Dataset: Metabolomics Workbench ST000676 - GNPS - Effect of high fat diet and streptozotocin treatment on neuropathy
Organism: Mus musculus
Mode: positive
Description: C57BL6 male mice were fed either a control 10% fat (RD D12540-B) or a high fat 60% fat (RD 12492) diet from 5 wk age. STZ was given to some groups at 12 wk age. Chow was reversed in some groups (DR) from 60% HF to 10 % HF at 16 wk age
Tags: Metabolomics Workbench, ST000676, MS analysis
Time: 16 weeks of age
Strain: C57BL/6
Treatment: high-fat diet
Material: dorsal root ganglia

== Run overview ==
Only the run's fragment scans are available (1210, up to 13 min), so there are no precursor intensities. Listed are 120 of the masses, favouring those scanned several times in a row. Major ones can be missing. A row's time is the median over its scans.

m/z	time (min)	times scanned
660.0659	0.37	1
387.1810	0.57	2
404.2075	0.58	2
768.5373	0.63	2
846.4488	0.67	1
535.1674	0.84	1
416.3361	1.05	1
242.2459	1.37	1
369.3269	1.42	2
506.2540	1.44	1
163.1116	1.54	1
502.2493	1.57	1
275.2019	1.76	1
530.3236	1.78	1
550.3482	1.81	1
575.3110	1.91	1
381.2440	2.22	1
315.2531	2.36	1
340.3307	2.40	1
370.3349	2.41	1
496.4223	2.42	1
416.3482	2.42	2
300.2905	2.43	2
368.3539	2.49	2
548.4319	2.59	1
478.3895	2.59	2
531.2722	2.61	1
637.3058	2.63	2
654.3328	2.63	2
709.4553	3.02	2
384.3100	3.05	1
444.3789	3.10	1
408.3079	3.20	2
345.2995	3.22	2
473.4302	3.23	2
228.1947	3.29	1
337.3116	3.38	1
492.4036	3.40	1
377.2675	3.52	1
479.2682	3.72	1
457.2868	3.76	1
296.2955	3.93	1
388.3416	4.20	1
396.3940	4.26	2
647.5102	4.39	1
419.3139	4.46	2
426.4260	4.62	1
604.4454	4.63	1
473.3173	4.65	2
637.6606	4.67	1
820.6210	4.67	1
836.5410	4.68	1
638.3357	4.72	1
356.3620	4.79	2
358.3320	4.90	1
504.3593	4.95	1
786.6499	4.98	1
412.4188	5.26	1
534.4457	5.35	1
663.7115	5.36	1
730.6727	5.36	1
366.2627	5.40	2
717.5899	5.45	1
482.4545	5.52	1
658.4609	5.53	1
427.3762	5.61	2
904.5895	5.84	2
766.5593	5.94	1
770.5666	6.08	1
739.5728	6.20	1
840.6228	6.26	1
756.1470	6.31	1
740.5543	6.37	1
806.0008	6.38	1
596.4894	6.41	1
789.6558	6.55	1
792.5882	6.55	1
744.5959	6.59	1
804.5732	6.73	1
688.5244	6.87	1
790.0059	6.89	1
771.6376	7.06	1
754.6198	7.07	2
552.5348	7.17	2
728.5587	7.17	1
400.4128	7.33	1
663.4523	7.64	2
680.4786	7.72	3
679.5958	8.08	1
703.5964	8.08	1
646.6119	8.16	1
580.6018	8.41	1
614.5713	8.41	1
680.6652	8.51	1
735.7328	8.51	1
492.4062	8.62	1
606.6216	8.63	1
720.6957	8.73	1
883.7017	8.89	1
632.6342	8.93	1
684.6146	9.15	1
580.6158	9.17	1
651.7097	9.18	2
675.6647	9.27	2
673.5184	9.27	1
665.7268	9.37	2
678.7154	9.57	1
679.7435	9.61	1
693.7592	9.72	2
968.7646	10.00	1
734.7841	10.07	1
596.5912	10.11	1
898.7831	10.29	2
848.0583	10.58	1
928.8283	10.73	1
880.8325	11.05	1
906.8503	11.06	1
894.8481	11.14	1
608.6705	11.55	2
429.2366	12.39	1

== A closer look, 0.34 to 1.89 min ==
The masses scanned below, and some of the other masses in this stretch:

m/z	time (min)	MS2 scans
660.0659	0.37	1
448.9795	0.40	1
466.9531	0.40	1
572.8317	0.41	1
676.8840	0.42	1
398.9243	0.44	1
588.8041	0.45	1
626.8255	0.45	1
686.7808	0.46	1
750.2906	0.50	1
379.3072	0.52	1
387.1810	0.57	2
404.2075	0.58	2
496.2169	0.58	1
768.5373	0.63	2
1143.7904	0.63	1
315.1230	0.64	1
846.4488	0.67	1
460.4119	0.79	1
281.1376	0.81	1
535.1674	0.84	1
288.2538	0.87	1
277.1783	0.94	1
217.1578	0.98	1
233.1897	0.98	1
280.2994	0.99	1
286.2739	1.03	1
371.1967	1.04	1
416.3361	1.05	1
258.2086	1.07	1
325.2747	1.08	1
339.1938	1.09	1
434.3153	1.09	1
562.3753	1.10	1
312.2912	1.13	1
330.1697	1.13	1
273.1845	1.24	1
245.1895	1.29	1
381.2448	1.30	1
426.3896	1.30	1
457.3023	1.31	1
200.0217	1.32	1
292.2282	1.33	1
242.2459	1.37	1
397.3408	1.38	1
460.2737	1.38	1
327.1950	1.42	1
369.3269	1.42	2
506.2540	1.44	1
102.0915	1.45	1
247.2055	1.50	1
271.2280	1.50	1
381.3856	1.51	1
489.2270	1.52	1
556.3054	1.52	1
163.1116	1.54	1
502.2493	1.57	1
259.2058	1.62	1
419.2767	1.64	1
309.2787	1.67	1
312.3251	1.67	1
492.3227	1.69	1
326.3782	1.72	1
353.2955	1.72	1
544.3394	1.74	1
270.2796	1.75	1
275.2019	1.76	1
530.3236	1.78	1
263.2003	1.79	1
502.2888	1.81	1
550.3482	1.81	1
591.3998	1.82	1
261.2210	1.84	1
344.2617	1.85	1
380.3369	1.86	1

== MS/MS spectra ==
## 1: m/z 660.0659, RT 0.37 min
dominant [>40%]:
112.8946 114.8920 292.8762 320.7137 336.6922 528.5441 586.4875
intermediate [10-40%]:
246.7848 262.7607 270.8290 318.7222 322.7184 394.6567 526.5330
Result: Reads as inorganic or metal-containing ion. (p = 0.65)

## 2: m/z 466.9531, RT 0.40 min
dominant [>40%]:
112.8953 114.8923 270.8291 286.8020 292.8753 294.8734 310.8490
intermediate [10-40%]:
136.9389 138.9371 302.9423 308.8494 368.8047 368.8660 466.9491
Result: Reads as inorganic or metal-containing ion. (p = 0.80)

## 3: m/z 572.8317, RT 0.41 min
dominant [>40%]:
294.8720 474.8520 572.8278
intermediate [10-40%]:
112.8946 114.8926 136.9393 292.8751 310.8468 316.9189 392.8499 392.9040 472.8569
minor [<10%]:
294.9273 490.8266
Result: Reads as inorganic or metal-containing ion. (p = 0.80)

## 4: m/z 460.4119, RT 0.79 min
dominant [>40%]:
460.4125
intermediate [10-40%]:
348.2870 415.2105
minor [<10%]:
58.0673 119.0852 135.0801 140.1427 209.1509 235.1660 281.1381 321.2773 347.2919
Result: Small ions: 140.1427 C9H18N+, 119.0852 C9H11+.

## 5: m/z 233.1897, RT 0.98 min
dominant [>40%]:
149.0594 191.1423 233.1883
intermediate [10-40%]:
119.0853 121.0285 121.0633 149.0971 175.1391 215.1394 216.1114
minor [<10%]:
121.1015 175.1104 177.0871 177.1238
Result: Neutral losses: C3H6 to 191.1423. Ion formula C16H25O+; adduct and structure open. This scan alone may not settle the call.

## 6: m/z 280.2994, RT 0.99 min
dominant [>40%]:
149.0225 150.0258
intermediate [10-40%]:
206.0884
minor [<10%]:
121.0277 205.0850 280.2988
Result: Tentative composition C19H38N+. Another ion of the same compound would help confirm this. Some main peaks are unassigned, so the spectrum may be mixed.

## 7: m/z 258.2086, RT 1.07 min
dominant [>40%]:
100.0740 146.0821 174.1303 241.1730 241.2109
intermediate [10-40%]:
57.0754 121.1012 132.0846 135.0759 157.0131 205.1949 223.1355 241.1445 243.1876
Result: Unassigned.

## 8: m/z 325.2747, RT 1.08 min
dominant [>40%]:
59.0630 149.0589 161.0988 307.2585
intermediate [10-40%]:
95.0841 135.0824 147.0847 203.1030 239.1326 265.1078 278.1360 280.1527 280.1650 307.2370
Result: No annotation.

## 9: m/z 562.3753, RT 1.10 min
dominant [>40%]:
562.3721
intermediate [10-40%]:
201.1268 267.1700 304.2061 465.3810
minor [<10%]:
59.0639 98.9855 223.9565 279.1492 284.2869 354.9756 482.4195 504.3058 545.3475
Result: Neutral losses: NH3 to 545.3475. Tentative composition C33H48N5O3+. Another ion of the same compound would help confirm this. (p = 0.76)

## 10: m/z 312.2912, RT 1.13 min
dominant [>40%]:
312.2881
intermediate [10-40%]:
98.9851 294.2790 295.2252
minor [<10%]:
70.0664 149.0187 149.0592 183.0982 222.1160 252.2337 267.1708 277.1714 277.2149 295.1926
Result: Ion formula C19H38NO2+; adduct and structure open. This scan alone may not settle the call.

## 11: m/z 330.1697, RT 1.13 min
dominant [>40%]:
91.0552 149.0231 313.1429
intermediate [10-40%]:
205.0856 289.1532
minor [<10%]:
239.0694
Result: Neutral losses: NH3 to 313.1429. Tentative composition C19H24NO4+. Another ion of the same compound would help confirm this. (p = 0.85)

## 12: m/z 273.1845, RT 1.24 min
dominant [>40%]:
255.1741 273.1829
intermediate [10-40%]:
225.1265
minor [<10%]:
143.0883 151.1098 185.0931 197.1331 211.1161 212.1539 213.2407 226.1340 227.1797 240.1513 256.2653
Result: Neutral losses: H2O to 255.1741, CH2O2 to 227.1797. Tentatively Galaxolidone, CC1COC(=O)c2cc3c(cc21)C(C)(C)C(C)C3(C)C (C18H24O2, [M+H]+). (p = 0.53). Likely class: Benzopyrans.
Chance of each structure for C18H24O2 [M+H]+:
- 53% Galaxolidone, CC1COC(=O)c2cc3c(cc21)C(C)(C)C(C)C3(C)C
- 47% not listed

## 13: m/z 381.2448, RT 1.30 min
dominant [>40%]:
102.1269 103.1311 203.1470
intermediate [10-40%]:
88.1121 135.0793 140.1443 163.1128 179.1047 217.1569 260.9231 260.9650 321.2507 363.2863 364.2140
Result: Small ions: 102.1269 C6H16N+, 88.1121 C5H14N+.

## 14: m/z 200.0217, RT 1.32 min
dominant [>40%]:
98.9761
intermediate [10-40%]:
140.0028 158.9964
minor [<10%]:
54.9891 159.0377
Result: Likely calcium adduct ion: CaC6H10NO4+. (p = 0.80)

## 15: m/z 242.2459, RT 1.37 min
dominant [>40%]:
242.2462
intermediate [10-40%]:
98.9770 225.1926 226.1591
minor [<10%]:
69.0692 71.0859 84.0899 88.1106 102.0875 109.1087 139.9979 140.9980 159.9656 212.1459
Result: Tentative composition C15H32NO+. This scan alone may not settle the call.

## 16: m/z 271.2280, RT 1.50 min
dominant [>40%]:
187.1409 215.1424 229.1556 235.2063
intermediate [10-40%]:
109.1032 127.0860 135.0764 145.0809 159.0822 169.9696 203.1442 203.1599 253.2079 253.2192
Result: Neutral losses: 2 H2O to 235.2063. Tentative composition C16H31O3+. This scan alone may not settle the call.

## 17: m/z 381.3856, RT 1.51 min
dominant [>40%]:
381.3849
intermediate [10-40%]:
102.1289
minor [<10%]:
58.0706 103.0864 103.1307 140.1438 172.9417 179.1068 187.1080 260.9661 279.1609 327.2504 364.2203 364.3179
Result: Small ions: 140.1438 C9H18N+, 103.0864 C4H11N2O+.

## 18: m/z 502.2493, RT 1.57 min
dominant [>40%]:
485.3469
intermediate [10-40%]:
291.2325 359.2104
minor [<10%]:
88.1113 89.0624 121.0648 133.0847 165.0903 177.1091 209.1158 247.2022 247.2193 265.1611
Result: Small ions: 121.0648 C8H9O+, 88.1113 C5H14N+.

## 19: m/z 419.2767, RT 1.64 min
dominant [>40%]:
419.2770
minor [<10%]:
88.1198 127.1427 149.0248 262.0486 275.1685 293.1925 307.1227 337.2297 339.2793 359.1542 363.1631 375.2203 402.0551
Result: Tentative composition C23H40NaO5+. Another ion of the same compound would help confirm this.

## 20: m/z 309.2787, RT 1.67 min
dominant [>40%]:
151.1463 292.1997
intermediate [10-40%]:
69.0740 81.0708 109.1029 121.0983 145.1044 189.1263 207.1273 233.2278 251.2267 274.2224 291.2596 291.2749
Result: No confident match or formula.

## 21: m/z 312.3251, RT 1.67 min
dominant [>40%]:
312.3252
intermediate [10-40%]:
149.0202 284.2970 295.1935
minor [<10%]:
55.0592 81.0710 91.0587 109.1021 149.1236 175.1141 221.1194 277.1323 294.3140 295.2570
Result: Neutral losses: H2O to 294.3140. Tentative composition C20H42NO+. The call may need more than this one scan.

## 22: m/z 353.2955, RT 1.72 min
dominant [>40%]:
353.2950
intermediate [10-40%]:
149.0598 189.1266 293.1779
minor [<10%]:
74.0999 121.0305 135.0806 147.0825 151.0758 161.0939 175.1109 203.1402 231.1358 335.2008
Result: Small ions: 151.0758 C9H11O2+, 135.0806 C9H11O+.

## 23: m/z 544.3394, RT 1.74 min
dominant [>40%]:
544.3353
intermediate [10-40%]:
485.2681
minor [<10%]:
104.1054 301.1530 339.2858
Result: Tentative composition C28H51NO7P+. (p = 0.78) Likely class: Glycerophospholipids. This scan alone may not settle the call.

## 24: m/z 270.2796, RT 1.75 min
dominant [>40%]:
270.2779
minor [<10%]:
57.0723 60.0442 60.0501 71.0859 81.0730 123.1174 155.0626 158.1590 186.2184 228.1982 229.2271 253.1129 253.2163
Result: Ion formula C17H36NO+; adduct and structure open. This scan alone may not settle the call.

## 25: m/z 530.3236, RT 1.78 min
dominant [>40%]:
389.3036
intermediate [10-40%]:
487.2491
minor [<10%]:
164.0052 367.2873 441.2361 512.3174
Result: Fragments are those of a lysophosphatidylethanolamine. Mass fits LPE 22:4, C27H48NO7P, as [M+H]+. The chain is known only by its carbons and double bonds.

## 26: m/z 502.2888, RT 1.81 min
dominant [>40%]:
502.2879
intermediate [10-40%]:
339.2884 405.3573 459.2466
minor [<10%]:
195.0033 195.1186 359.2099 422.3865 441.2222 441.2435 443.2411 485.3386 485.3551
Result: Likely the lipid LPE 18:1 (C23H46NO7P, [M+Na]+). (p = 0.73)

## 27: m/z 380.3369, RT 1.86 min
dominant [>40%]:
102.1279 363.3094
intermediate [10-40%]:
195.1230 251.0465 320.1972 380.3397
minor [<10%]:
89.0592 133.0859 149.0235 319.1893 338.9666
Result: Assigned ions: 363.3094 C20H43O5+, 195.1230 C8H19O5+. Ion formula C20H46NO5+; adduct and structure open. (p = 0.99) Likely class: Organooxygen compounds.

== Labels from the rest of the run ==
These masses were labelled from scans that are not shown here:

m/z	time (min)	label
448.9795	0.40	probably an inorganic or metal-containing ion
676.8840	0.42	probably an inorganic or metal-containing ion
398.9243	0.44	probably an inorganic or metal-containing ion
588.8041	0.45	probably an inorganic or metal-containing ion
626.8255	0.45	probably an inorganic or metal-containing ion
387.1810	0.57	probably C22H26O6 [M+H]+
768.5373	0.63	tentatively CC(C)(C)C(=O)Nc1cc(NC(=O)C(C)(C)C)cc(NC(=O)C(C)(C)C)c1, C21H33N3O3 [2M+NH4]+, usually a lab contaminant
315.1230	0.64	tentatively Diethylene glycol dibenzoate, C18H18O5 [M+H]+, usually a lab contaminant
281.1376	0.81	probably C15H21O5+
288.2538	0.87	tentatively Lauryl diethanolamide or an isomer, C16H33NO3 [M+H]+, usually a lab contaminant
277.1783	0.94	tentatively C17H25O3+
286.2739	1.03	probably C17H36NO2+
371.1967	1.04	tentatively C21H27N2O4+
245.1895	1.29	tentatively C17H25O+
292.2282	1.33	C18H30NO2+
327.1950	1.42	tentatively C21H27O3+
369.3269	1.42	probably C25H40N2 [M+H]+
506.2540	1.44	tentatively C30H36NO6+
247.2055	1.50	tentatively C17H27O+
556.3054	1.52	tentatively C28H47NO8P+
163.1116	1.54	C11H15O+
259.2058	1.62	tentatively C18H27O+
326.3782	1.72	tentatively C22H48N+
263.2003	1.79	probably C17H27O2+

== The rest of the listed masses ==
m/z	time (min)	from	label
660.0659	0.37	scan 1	probably an inorganic or metal-containing ion
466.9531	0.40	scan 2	probably an inorganic or metal-containing ion
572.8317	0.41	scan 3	probably an inorganic or metal-containing ion
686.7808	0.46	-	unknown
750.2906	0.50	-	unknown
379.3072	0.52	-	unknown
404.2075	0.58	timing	probably [M+NH4]+ of the molecule that gives 387.1810 (C22H26O6)
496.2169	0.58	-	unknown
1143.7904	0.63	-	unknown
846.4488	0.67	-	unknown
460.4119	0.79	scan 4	unknown
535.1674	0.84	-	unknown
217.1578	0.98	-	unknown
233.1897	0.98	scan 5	probably C16H25O+
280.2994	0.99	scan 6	tentatively C19H38N+ (the spectrum may be mixed)
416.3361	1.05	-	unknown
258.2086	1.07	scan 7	unknown
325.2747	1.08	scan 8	unknown
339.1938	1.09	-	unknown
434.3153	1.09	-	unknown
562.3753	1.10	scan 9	tentatively C33H48N5O3+
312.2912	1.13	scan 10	probably C19H38NO2+
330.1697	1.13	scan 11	tentatively C19H24NO4+
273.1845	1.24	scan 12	tentatively Galaxolidone, C18H24O2 [M+H]+, usually a lab contaminant
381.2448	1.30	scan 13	unknown
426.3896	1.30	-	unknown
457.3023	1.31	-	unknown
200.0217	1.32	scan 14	probably a calcium adduct ion
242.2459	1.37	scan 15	tentatively C15H32NO+
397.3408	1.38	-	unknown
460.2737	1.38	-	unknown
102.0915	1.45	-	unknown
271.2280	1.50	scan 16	tentatively C16H31O3+
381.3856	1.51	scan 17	unknown
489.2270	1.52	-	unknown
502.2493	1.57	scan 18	unknown
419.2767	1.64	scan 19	tentatively C23H40NaO5+
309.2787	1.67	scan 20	unknown
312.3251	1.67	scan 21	tentatively C20H42NO+
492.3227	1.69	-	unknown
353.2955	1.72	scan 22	unknown
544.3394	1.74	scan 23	tentatively C28H51NO7P+
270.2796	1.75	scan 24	probably C17H36NO+
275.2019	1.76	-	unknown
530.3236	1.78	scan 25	LPE 22:4, C27H48NO7P [M+H]+
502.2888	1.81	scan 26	likely LPE 18:1, C23H46NO7P [M+Na]+
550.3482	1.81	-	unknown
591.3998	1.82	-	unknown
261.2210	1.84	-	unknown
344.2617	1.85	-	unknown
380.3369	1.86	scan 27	C20H46NO5+

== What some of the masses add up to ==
- At 0.57 min, 2 masses probably come from one molecule, C22H26O6: 387.1810 [M+H]+ and 404.2075 [M+NH4]+.